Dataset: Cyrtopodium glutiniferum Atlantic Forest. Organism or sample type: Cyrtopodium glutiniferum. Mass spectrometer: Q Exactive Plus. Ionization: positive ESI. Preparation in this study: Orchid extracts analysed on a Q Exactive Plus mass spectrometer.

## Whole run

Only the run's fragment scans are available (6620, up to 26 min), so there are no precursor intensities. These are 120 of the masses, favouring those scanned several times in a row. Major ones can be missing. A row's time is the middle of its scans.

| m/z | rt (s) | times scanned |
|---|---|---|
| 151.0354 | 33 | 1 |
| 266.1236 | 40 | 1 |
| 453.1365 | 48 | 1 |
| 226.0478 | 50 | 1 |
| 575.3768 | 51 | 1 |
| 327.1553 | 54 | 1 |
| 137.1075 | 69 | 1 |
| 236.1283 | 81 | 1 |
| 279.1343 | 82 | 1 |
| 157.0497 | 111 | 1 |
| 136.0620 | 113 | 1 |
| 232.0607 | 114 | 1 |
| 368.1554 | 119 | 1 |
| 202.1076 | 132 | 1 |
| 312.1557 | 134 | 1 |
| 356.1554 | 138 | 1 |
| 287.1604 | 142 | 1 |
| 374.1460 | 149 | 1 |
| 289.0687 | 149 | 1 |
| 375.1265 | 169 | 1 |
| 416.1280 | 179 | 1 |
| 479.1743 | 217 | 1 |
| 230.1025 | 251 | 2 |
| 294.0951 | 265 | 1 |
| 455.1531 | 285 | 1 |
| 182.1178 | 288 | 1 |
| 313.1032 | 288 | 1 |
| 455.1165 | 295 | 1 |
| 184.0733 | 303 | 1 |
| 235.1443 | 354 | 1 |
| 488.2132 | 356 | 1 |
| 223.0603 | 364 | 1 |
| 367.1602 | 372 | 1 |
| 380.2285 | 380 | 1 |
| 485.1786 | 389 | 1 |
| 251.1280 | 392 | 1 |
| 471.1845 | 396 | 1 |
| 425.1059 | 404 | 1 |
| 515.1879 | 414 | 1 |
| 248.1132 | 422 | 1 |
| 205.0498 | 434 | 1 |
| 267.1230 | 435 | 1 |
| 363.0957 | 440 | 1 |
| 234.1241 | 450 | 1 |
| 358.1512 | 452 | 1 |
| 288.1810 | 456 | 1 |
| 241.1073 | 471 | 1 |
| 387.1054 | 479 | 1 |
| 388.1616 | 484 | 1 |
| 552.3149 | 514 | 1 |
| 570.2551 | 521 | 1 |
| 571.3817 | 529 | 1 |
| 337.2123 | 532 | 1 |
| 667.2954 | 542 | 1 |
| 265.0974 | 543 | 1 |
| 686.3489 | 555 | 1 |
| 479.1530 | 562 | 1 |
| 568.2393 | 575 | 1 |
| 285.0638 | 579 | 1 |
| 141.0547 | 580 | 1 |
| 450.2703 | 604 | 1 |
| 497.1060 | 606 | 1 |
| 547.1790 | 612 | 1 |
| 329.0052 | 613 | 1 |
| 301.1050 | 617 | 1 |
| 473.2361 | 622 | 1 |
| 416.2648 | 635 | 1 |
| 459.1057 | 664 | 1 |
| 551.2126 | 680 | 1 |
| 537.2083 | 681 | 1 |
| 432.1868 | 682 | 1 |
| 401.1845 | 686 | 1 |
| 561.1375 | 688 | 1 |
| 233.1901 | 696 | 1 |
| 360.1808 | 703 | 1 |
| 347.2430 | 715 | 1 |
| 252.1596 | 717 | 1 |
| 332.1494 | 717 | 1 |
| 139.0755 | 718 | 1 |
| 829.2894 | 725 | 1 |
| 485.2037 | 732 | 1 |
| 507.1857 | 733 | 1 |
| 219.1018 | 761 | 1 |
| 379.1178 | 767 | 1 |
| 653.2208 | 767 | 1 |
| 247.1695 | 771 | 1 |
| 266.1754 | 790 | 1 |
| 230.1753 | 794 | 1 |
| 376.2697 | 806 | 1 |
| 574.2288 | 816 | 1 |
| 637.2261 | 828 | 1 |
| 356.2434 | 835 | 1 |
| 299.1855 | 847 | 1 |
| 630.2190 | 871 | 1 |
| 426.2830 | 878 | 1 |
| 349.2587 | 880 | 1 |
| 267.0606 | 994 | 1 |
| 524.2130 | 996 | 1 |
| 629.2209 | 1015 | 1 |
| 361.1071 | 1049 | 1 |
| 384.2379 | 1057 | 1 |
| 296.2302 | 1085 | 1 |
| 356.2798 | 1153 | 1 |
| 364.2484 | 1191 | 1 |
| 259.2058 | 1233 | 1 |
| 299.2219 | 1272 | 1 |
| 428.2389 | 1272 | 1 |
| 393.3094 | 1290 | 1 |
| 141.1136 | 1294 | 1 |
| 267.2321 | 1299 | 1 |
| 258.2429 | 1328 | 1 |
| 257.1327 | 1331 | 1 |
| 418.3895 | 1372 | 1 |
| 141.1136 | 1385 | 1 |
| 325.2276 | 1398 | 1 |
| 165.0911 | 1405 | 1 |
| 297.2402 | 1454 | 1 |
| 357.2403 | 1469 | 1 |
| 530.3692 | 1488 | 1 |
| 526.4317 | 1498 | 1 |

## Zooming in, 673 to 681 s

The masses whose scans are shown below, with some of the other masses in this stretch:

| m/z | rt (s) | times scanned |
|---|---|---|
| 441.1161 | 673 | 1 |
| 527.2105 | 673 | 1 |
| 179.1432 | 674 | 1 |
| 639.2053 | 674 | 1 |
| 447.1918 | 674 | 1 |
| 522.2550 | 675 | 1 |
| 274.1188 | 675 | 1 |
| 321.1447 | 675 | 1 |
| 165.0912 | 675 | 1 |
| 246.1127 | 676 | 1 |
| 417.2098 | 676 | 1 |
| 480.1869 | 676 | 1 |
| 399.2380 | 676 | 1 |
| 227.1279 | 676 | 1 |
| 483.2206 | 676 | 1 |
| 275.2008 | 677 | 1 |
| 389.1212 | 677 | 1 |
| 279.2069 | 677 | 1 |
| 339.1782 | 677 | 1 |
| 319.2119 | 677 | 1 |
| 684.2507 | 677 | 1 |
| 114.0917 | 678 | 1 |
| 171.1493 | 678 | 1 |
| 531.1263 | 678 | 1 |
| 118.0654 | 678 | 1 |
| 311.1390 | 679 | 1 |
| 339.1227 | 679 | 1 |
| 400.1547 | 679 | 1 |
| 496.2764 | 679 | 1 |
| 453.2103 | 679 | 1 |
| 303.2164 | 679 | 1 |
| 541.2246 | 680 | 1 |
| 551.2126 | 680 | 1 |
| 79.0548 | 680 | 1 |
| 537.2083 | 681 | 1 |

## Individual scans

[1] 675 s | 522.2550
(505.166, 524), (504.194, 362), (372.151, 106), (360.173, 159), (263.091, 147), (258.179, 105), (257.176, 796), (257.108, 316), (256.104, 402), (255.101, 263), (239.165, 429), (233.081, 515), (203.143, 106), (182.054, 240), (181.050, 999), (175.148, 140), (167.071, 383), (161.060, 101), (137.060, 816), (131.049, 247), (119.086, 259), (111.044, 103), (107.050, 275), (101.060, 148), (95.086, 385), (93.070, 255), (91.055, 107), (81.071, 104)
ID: Tentative composition C23H40NO12+.
Assigned peaks: 372.151 = C13H26NO11+; 257.176 = C14H25O4+; 256.104 = C8H18NO8+; 239.165 = C14H23O3+; 233.081 = C13H13O4+; 203.143 = C14H19O+; 181.050 = C9H9O4+; 175.148 = C13H19+; 167.071 = C9H11O3+; 161.060 = C10H9O2+; 137.060 = C8H9O2+; 131.049 = C9H7O+; 119.086 = C9H11+; 111.044 = C6H7O2+; 107.050 = C7H7O+; 101.060 = C5H9O2+; 95.086 = C7H11+; 93.070 = C7H9+; 91.055 = C7H7+; 81.071 = C6H9+

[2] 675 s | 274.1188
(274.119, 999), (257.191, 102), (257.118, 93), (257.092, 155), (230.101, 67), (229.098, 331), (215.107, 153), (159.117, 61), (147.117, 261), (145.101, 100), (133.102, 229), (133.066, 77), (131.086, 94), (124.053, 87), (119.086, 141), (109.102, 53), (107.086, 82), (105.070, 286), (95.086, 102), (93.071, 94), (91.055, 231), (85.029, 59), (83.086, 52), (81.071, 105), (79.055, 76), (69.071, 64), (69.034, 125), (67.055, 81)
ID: Tentative composition C14H16N3O3+. The call may need more than this one scan.
Assigned peaks: 274.119 = C14H16N3O3+ precursor; 257.092 = C14H13N2O3+ loss of NH3; 229.098 = C13H13N2O2+ loss of CH3NO; 159.117 = C12H15+; 147.117 = C11H15+; 145.101 = C11H13+; 133.102 = C10H13+; 133.066 = C9H9O+; 131.086 = C10H11+; 124.053 = C7H8O2+•; 119.086 = C9H11+; 109.102 = C8H13+; 107.086 = C8H11+; 105.070 = C8H9+; 95.086 = C7H11+; 93.071 = C7H9+; 91.055 = C7H7+; 85.029 = C4H5O2+; 83.086 = C6H11+; 81.071 = C6H9+; 79.055 = C6H7+; 69.071 = C5H9+; 69.034 = C4H5O+; 67.055 = C5H7+

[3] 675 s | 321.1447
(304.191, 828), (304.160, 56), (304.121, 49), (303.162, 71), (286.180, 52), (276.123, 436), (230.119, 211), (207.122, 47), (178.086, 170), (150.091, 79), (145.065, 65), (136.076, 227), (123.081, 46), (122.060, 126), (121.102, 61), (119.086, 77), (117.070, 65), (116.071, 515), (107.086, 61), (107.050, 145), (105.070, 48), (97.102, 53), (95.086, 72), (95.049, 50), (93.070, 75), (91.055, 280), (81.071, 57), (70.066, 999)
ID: Tentative composition C16H21N2O5+. Class: Carboxylic acids and derivatives.
Assigned peaks: 230.119 = C14H16NO2+ loss of C2H5NO3; 178.086 = C10H12NO2+; 150.091 = C9H12NO+; 145.065 = C10H9O+; 136.076 = C8H10NO+; 123.081 = C8H11O+; 122.060 = C7H8NO+; 121.102 = C9H13+; 119.086 = C9H11+; 117.070 = C9H9+; 116.071 = C5H10NO2+; 107.086 = C8H11+; 107.050 = C7H7O+; 105.070 = C8H9+; 97.102 = C7H13+; 95.086 = C7H11+; 95.049 = C6H7O+; 93.070 = C7H9+; 91.055 = C7H7+; 81.071 = C6H9+; 70.066 = C4H8N+

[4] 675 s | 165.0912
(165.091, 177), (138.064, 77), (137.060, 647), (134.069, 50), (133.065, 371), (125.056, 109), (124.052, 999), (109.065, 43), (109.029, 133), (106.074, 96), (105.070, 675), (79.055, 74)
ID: Likely formula C10H12O2 ([M+H]+, ion C10H13O2+).
Assigned peaks: 165.091 = C10H13O2+ precursor; 137.060 = C8H9O2+ loss of C2H4; 133.065 = C9H9O+ loss of CH4O; 124.052 = C7H8O2+•; 109.065 = C7H9O+ loss of C3H4O; 109.029 = C6H5O2+ loss of C4H8; 105.070 = C8H9+ loss of C2H4O2; 79.055 = C6H7+ loss of C4H6O2

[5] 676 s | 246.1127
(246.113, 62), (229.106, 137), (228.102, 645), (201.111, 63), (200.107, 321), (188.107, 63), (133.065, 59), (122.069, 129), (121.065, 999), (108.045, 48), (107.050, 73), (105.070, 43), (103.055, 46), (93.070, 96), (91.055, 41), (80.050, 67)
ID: Composition C14H16NO3+; not identified further.
Assigned peaks: 246.113 = C14H16NO3+ precursor; 228.102 = C14H14NO2+ loss of H2O; 200.107 = C13H14NO+ loss of CH2O2; 188.107 = C12H14NO+ loss of C2H2O2; 133.065 = C9H9O+; 121.065 = C8H9O+; 108.045 = C6H6NO+; 107.050 = C7H7O+; 105.070 = C8H9+; 103.055 = C8H7+; 93.070 = C7H9+; 91.055 = C7H7+; 80.050 = C5H6N+

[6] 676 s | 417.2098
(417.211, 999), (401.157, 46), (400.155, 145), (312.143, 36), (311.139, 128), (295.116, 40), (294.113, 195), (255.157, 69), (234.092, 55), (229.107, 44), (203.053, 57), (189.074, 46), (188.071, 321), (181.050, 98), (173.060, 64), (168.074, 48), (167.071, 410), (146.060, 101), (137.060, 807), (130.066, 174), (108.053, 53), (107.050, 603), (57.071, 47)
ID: Low-mass fragments fit 146.060 C9H8NO+, 130.066 C9H8N+, 107.050 C7H7O+. Often a marker: 130.066 (indole methylene); isomers are possible.

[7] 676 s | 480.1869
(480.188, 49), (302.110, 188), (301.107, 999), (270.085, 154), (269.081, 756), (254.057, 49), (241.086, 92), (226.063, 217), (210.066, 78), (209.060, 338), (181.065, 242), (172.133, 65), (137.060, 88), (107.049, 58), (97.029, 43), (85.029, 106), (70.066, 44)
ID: Likely formula C23H26O10 ([M+NH4]+, ion C23H30NO10+).
Assigned peaks: 480.188 = C23H30NO10+ precursor; 301.107 = C17H17O5+; 269.081 = C16H13O4+; 241.086 = C15H13O3+; 226.063 = C14H10O3+•; 209.060 = C14H9O2+; 181.065 = C13H9O+; 172.133 = C9H18NO2+; 137.060 = C8H9O2+; 107.049 = C7H7O+; 97.029 = C5H5O2+; 85.029 = C4H5O2+

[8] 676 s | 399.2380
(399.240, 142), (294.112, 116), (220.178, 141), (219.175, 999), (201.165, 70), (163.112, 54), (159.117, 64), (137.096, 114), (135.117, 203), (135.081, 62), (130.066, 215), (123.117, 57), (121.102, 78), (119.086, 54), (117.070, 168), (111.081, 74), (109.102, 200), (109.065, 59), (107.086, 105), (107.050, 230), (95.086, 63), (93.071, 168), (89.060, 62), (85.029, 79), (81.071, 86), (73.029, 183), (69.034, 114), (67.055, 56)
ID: Likely formula C21H34O7 ([M+H]+, ion C21H35O7+). Class: Prenol lipids.
Assigned peaks: 399.240 = C21H35O7+ precursor; 219.175 = C15H23O+; 201.165 = C15H21+; 163.112 = C11H15O+; 159.117 = C12H15+; 137.096 = C9H13O+; 135.117 = C10H15+; 135.081 = C9H11O+; 123.117 = C9H15+; 121.102 = C9H13+; 119.086 = C9H11+; 117.070 = C9H9+; 111.081 = C7H11O+; 109.102 = C8H13+; 109.065 = C7H9O+; 107.086 = C8H11+; 107.050 = C7H7O+; 95.086 = C7H11+; 93.071 = C7H9+; 89.060 = C4H9O2+; 85.029 = C4H5O2+; 81.071 = C6H9+; 73.029 = C3H5O2+; 69.034 = C4H5O+; 67.055 = C5H7+

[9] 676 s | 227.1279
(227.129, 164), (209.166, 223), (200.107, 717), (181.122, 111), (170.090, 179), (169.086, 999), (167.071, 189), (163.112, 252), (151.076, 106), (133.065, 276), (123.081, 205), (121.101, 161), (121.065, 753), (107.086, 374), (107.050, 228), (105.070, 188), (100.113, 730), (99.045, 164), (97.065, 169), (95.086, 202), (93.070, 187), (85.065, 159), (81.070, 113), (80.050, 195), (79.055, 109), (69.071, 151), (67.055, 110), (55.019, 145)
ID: Likely formula C12H18O4 ([M+H]+, ion C12H19O4+).
Assigned peaks: 227.129 = C12H19O4+ precursor; 181.122 = C11H17O2+ loss of CH2O2; 169.086 = C9H13O3+ loss of C3H6O; 167.071 = C9H11O3+ loss of C3H8O; 163.112 = C11H15O+ loss of CH2O2 + H2O; 151.076 = C9H11O2+ loss of C3H8O2; 133.065 = C9H9O+; 123.081 = C8H11O+; 121.101 = C9H13+; 121.065 = C8H9O+; 107.086 = C8H11+; 107.050 = C7H7O+; 105.070 = C8H9+; 99.045 = C5H7O2+; 97.065 = C6H9O+; 95.086 = C7H11+; 93.070 = C7H9+; 85.065 = C5H9O+; 81.070 = C6H9+; 79.055 = C6H7+; 69.071 = C5H9+; 67.055 = C5H7+; 55.019 = C3H3O+

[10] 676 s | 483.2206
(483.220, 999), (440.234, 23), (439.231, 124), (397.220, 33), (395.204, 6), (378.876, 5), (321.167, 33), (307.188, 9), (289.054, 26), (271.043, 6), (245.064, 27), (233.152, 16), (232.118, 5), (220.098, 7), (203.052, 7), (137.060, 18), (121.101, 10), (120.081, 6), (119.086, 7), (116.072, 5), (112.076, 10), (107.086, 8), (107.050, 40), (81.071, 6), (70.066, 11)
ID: Likely formula C22H36O10 ([M+Na]+, ion C22H36NaO10+). Another ion of the same compound would help confirm this.
Assigned peaks: 483.220 = C22H36NaO10+ precursor; 439.231 = C21H36NaO8+ loss of CO2; 397.220 = C19H34NaO7+ loss of C3H2O3; 289.054 = C9H14NaO9+; 271.043 = C9H12NaO8+; 245.064 = C8H14NaO7+; 233.152 = C13H22NaO2+; 137.060 = C8H9O2+; 121.101 = C9H13+; 119.086 = C9H11+; 107.086 = C8H11+; 107.050 = C7H7O+; 81.071 = C6H9+

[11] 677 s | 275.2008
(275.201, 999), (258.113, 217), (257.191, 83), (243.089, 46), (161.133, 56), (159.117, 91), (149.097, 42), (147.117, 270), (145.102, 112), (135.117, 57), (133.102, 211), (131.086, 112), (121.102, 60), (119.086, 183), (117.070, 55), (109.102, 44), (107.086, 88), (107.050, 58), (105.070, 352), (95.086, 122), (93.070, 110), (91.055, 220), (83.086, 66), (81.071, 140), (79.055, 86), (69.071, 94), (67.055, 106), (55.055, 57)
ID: Composition C18H27O2+; not identified further.
Assigned peaks: 275.201 = C18H27O2+ precursor; 257.191 = C18H25O+ loss of H2O; 161.133 = C12H17+; 159.117 = C12H15+; 149.097 = C10H13O+; 147.117 = C11H15+; 145.102 = C11H13+; 135.117 = C10H15+; 133.102 = C10H13+; 131.086 = C10H11+; 121.102 = C9H13+; 119.086 = C9H11+; 117.070 = C9H9+; 109.102 = C8H13+; 107.086 = C8H11+; 107.050 = C7H7O+; 105.070 = C8H9+; 95.086 = C7H11+; 93.070 = C7H9+; 91.055 = C7H7+; 83.086 = C6H11+; 81.071 = C6H9+; 79.055 = C6H7+; 69.071 = C5H9+; 67.055 = C5H7+; 55.055 = C4H7+

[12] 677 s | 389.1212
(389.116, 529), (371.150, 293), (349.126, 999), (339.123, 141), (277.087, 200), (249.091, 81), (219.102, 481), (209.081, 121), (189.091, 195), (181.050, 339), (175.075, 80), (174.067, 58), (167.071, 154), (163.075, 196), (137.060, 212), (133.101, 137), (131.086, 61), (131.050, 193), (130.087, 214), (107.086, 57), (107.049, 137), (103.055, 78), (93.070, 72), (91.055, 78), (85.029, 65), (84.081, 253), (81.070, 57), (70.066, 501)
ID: Low-mass fragments fit 133.101 C10H13+, 131.086 C10H11+, 130.087 C6H12NO2+, 107.086 C8H11+, 107.049 C7H7O+, 103.055 C8H7+, 93.070 C7H9+, 91.055 C7H7+, 85.029 C4H5O2+, 84.081 C5H10N+, 81.070 C6H9+. Often a marker: 84.081 (lysine or pipecolate immonium); isomers are possible.

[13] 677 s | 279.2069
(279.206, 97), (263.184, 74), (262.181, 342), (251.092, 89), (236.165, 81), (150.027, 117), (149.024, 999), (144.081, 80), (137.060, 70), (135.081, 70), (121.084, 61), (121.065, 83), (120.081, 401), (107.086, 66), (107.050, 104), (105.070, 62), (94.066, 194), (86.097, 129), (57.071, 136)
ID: Tentative composition C16H27N2O2+.
Assigned peaks: 279.206 = C16H27N2O2+ precursor; 262.181 = C16H24NO2+ loss of NH3; 236.165 = C14H22NO2+ loss of C2H5N; 144.081 = C10H10N+; 137.060 = C8H9O2+; 135.081 = C9H11O+; 121.065 = C8H9O+; 120.081 = C8H10N+; 107.086 = C8H11+; 107.050 = C7H7O+; 105.070 = C8H9+; 94.066 = C6H8N+; 86.097 = C5H12N+; 57.071 = C4H9+

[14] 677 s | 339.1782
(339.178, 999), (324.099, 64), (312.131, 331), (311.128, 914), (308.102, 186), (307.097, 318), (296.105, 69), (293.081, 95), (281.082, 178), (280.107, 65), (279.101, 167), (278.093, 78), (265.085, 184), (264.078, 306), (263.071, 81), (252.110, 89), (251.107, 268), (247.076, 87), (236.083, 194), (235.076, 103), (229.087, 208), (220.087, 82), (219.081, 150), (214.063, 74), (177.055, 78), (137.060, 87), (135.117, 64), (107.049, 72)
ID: Low-mass fragments fit 135.117 C10H15+, 107.049 C7H7O+.

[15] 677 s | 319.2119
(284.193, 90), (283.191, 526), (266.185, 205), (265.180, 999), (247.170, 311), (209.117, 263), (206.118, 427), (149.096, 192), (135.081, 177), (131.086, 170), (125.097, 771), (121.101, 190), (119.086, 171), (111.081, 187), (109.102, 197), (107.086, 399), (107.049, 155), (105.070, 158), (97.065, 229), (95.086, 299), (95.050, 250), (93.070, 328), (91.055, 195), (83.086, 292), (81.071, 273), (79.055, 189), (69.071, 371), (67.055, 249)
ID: Likely formula C16H30O6 ([M+H]+, ion C16H31O6+).
Assigned peaks: 265.180 = C16H25O3+ loss of 3 H2O; 247.170 = C16H23O2+; 149.096 = C10H13O+; 135.081 = C9H11O+; 131.086 = C10H11+; 125.097 = C8H13O+; 121.101 = C9H13+; 119.086 = C9H11+; 111.081 = C7H11O+; 109.102 = C8H13+; 107.086 = C8H11+; 107.049 = C7H7O+; 105.070 = C8H9+; 97.065 = C6H9O+; 95.086 = C7H11+; 95.050 = C6H7O+; 93.070 = C7H9+; 91.055 = C7H7+; 83.086 = C6H11+; 81.071 = C6H9+; 79.055 = C6H7+; 69.071 = C5H9+; 67.055 = C5H7+

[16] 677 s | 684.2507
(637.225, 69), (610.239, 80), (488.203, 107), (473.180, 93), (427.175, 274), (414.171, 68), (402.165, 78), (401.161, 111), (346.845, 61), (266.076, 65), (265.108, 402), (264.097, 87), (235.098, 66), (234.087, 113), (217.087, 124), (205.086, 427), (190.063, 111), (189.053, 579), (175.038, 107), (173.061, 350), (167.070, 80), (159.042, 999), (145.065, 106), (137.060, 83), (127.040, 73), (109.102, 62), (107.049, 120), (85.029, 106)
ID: Low-mass fragments fit 127.040 C6H7O3+, 109.102 C8H13+, 107.049 C7H7O+, 85.029 C4H5O2+.

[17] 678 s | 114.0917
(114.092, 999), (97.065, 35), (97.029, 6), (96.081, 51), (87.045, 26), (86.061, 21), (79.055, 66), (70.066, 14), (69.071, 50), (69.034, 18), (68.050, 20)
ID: Composition C6H12NO+; not identified further.
Assigned peaks: 114.092 = C6H12NO+ precursor; 97.065 = C6H9O+ loss of NH3; 96.081 = C6H10N+ loss of H2O; 86.061 = C4H8NO+ loss of C2H4; 79.055 = C6H7+ loss of H2O + NH3; 70.066 = C4H8N+ loss of C2H4O; 69.071 = C5H9+ loss of CH3NO; 69.034 = C4H5O+ loss of C2H7N; 68.050 = C4H6N+ loss of C2H6O

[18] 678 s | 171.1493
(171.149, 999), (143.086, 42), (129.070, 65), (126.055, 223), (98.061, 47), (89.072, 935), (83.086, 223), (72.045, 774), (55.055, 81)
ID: Likely formula C9H18N2O ([M+H]+, ion C9H19N2O+).
Assigned peaks: 171.149 = C9H19N2O+ precursor; 98.061 = C5H8NO+ loss of C4H11N; 89.072 = C3H9N2O+ loss of C6H10; 83.086 = C6H11+ loss of C3H8N2O; 72.045 = C3H6NO+ loss of C6H13N; 55.055 = C4H7+
Candidates for C9H18N2O [M+H]+, with the chance of each: 3-Cyclohexyl-1,1-dimethylurea, CN(C)C(=O)NC1CCCCC1 0.20; other 0.80

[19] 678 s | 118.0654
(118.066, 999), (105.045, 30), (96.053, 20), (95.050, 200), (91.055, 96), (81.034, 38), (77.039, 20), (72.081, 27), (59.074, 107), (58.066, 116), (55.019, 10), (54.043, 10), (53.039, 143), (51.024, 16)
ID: Composition C8H8N+; not identified further.

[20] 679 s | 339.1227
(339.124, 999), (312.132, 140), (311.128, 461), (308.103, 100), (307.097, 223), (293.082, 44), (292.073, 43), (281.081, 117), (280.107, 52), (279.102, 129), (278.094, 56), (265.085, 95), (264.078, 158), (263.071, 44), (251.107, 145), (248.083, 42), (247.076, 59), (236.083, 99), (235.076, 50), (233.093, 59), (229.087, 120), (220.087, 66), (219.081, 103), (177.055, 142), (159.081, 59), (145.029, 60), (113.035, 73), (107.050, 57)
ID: Composition C20H19O5+; not identified further.
Assigned peaks: 339.124 = C20H19O5+ precursor; 311.128 = C19H19O4+ loss of CO; 307.097 = C19H15O4+ loss of CH4O; 293.082 = C18H13O4+ loss of C2H6O; 281.081 = C17H13O4+ loss of C3H6O; 279.102 = C18H15O3+ loss of C2H4O2; 278.094 = C18H14O3+•; 264.078 = C17H12O3+•; 263.071 = C17H11O3+ loss of C3H8O2; 251.107 = C17H15O2+ loss of C3H4O3; 247.076 = C17H11O2+ loss of C3H8O3; 235.076 = C16H11O2+; 229.087 = C14H13O3+; 219.081 = C16H11O+; 177.055 = C10H9O3+; 159.081 = C11H11O+; 145.029 = C9H5O2+; 107.050 = C7H7O+

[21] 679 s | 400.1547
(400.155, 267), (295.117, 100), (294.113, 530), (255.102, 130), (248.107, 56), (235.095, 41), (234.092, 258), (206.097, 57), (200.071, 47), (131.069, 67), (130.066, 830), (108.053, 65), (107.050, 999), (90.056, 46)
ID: Candidate ion formulas, none certain: C25H22NO4+, score 0.84. Assuming C25H22NO4+: assigned product ions: 294.113 C18H16NO3+, 255.102 C16H15O3+, 248.107 C17H14NO+, 234.092 C16H12NO+, 206.097 C15H12N+, 200.071 C12H10NO2+, 130.066 C9H8N+, 107.050 C7H7O+, 90.056 C3H8NO2+.

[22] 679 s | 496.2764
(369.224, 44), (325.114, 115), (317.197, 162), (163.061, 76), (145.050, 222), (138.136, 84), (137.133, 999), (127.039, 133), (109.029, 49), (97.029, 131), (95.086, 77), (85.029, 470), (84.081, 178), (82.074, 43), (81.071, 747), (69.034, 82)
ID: Tentatively Jasminoside N, CC(C)=CCCC(C)=CCOC1OC(COC2OC(CO)C(O)C(O)C2O)C(O)C(O)C1O or a related isomer (C22H38O11, [M+NH4]+).
Assigned peaks: 325.114 = C12H21O10+; 317.197 = C16H29O6+; 163.061 = C6H11O5+; 145.050 = C6H9O4+; 137.133 = C10H17+; 127.039 = C6H7O3+; 109.029 = C6H5O2+; 97.029 = C5H5O2+; 95.086 = C7H11+; 85.029 = C4H5O2+; 81.071 = C6H9+; 69.034 = C4H5O+
Candidates for C22H38O11 [M+NH4]+, with the chance of each: Jasminoside N, CC(C)=CCCC(C)=CCOC1OC(COC2OC(CO)C(O)C(O)C2O)C(O)C(O)C1O 0.12; C=CC(C)(CCC=C(C)C)OC1OC(CO)C(OC2OC(CO)C(O)C(O)C2O)C(O)C1O 0.09; CC(C)=CCCC(C)=CCOC1OC(CO)C(OC2OC(CO)C(O)C(O)C2O)C(O)C1O 0.06; C=CC(C)(CCC=C(C)C)OC1OC(COC2OC(CO)C(O)C(O)C2O)C(O)C(O)C1O (in silico) 0.03; other 0.70

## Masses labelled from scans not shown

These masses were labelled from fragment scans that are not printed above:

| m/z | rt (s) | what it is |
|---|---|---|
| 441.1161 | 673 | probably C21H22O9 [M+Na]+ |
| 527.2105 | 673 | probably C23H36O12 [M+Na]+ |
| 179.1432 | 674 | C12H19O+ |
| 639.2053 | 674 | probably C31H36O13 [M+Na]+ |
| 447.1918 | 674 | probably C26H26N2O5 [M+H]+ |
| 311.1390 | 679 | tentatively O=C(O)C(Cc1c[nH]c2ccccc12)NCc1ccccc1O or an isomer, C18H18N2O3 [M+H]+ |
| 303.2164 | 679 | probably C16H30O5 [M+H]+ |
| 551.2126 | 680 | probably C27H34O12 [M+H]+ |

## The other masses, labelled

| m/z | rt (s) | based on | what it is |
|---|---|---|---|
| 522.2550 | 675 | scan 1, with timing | probably [M+NH4]+ of the molecule that gives 527.2105 (C23H36O12) |
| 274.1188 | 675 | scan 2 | tentatively C14H16N3O3+ |
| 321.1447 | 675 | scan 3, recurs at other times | tentatively C16H21N2O5+ (perhaps background, or a peak's tail) |
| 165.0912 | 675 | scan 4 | probably C10H12O2 [M+H]+ |
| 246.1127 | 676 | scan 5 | C14H16NO3+ |
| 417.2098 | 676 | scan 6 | unassigned |
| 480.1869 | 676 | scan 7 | probably C23H26O10 [M+NH4]+ |
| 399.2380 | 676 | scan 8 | probably C21H34O7 [M+H]+ |
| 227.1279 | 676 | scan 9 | probably C12H18O4 [M+H]+ |
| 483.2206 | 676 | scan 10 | probably C22H36O10 [M+Na]+ |
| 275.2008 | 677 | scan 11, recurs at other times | C18H27O2+ (perhaps background, or a peak's tail) |
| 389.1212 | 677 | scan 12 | unassigned |
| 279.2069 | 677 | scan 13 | tentatively C16H27N2O2+ |
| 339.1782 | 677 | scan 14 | unassigned |
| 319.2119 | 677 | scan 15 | probably C16H30O6 [M+H]+ |
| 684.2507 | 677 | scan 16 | unassigned |
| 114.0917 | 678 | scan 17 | C6H12NO+ |
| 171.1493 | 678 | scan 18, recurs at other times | probably C9H18N2O [M+H]+ (perhaps background, or a peak's tail) |
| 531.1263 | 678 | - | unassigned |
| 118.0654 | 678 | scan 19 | probably C8H8N+ |
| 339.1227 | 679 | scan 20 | C20H19O5+ |
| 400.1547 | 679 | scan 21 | unassigned |
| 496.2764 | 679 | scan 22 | tentatively Jasminoside N or an isomer, C22H38O11 [M+NH4]+ |
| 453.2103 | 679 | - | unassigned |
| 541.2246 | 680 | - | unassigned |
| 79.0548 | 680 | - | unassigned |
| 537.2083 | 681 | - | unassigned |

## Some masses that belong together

- At 673 s, 2 masses probably come from one molecule, C23H36O12: 527.2105 [M+Na]+ and 522.2550 [M+NH4]+.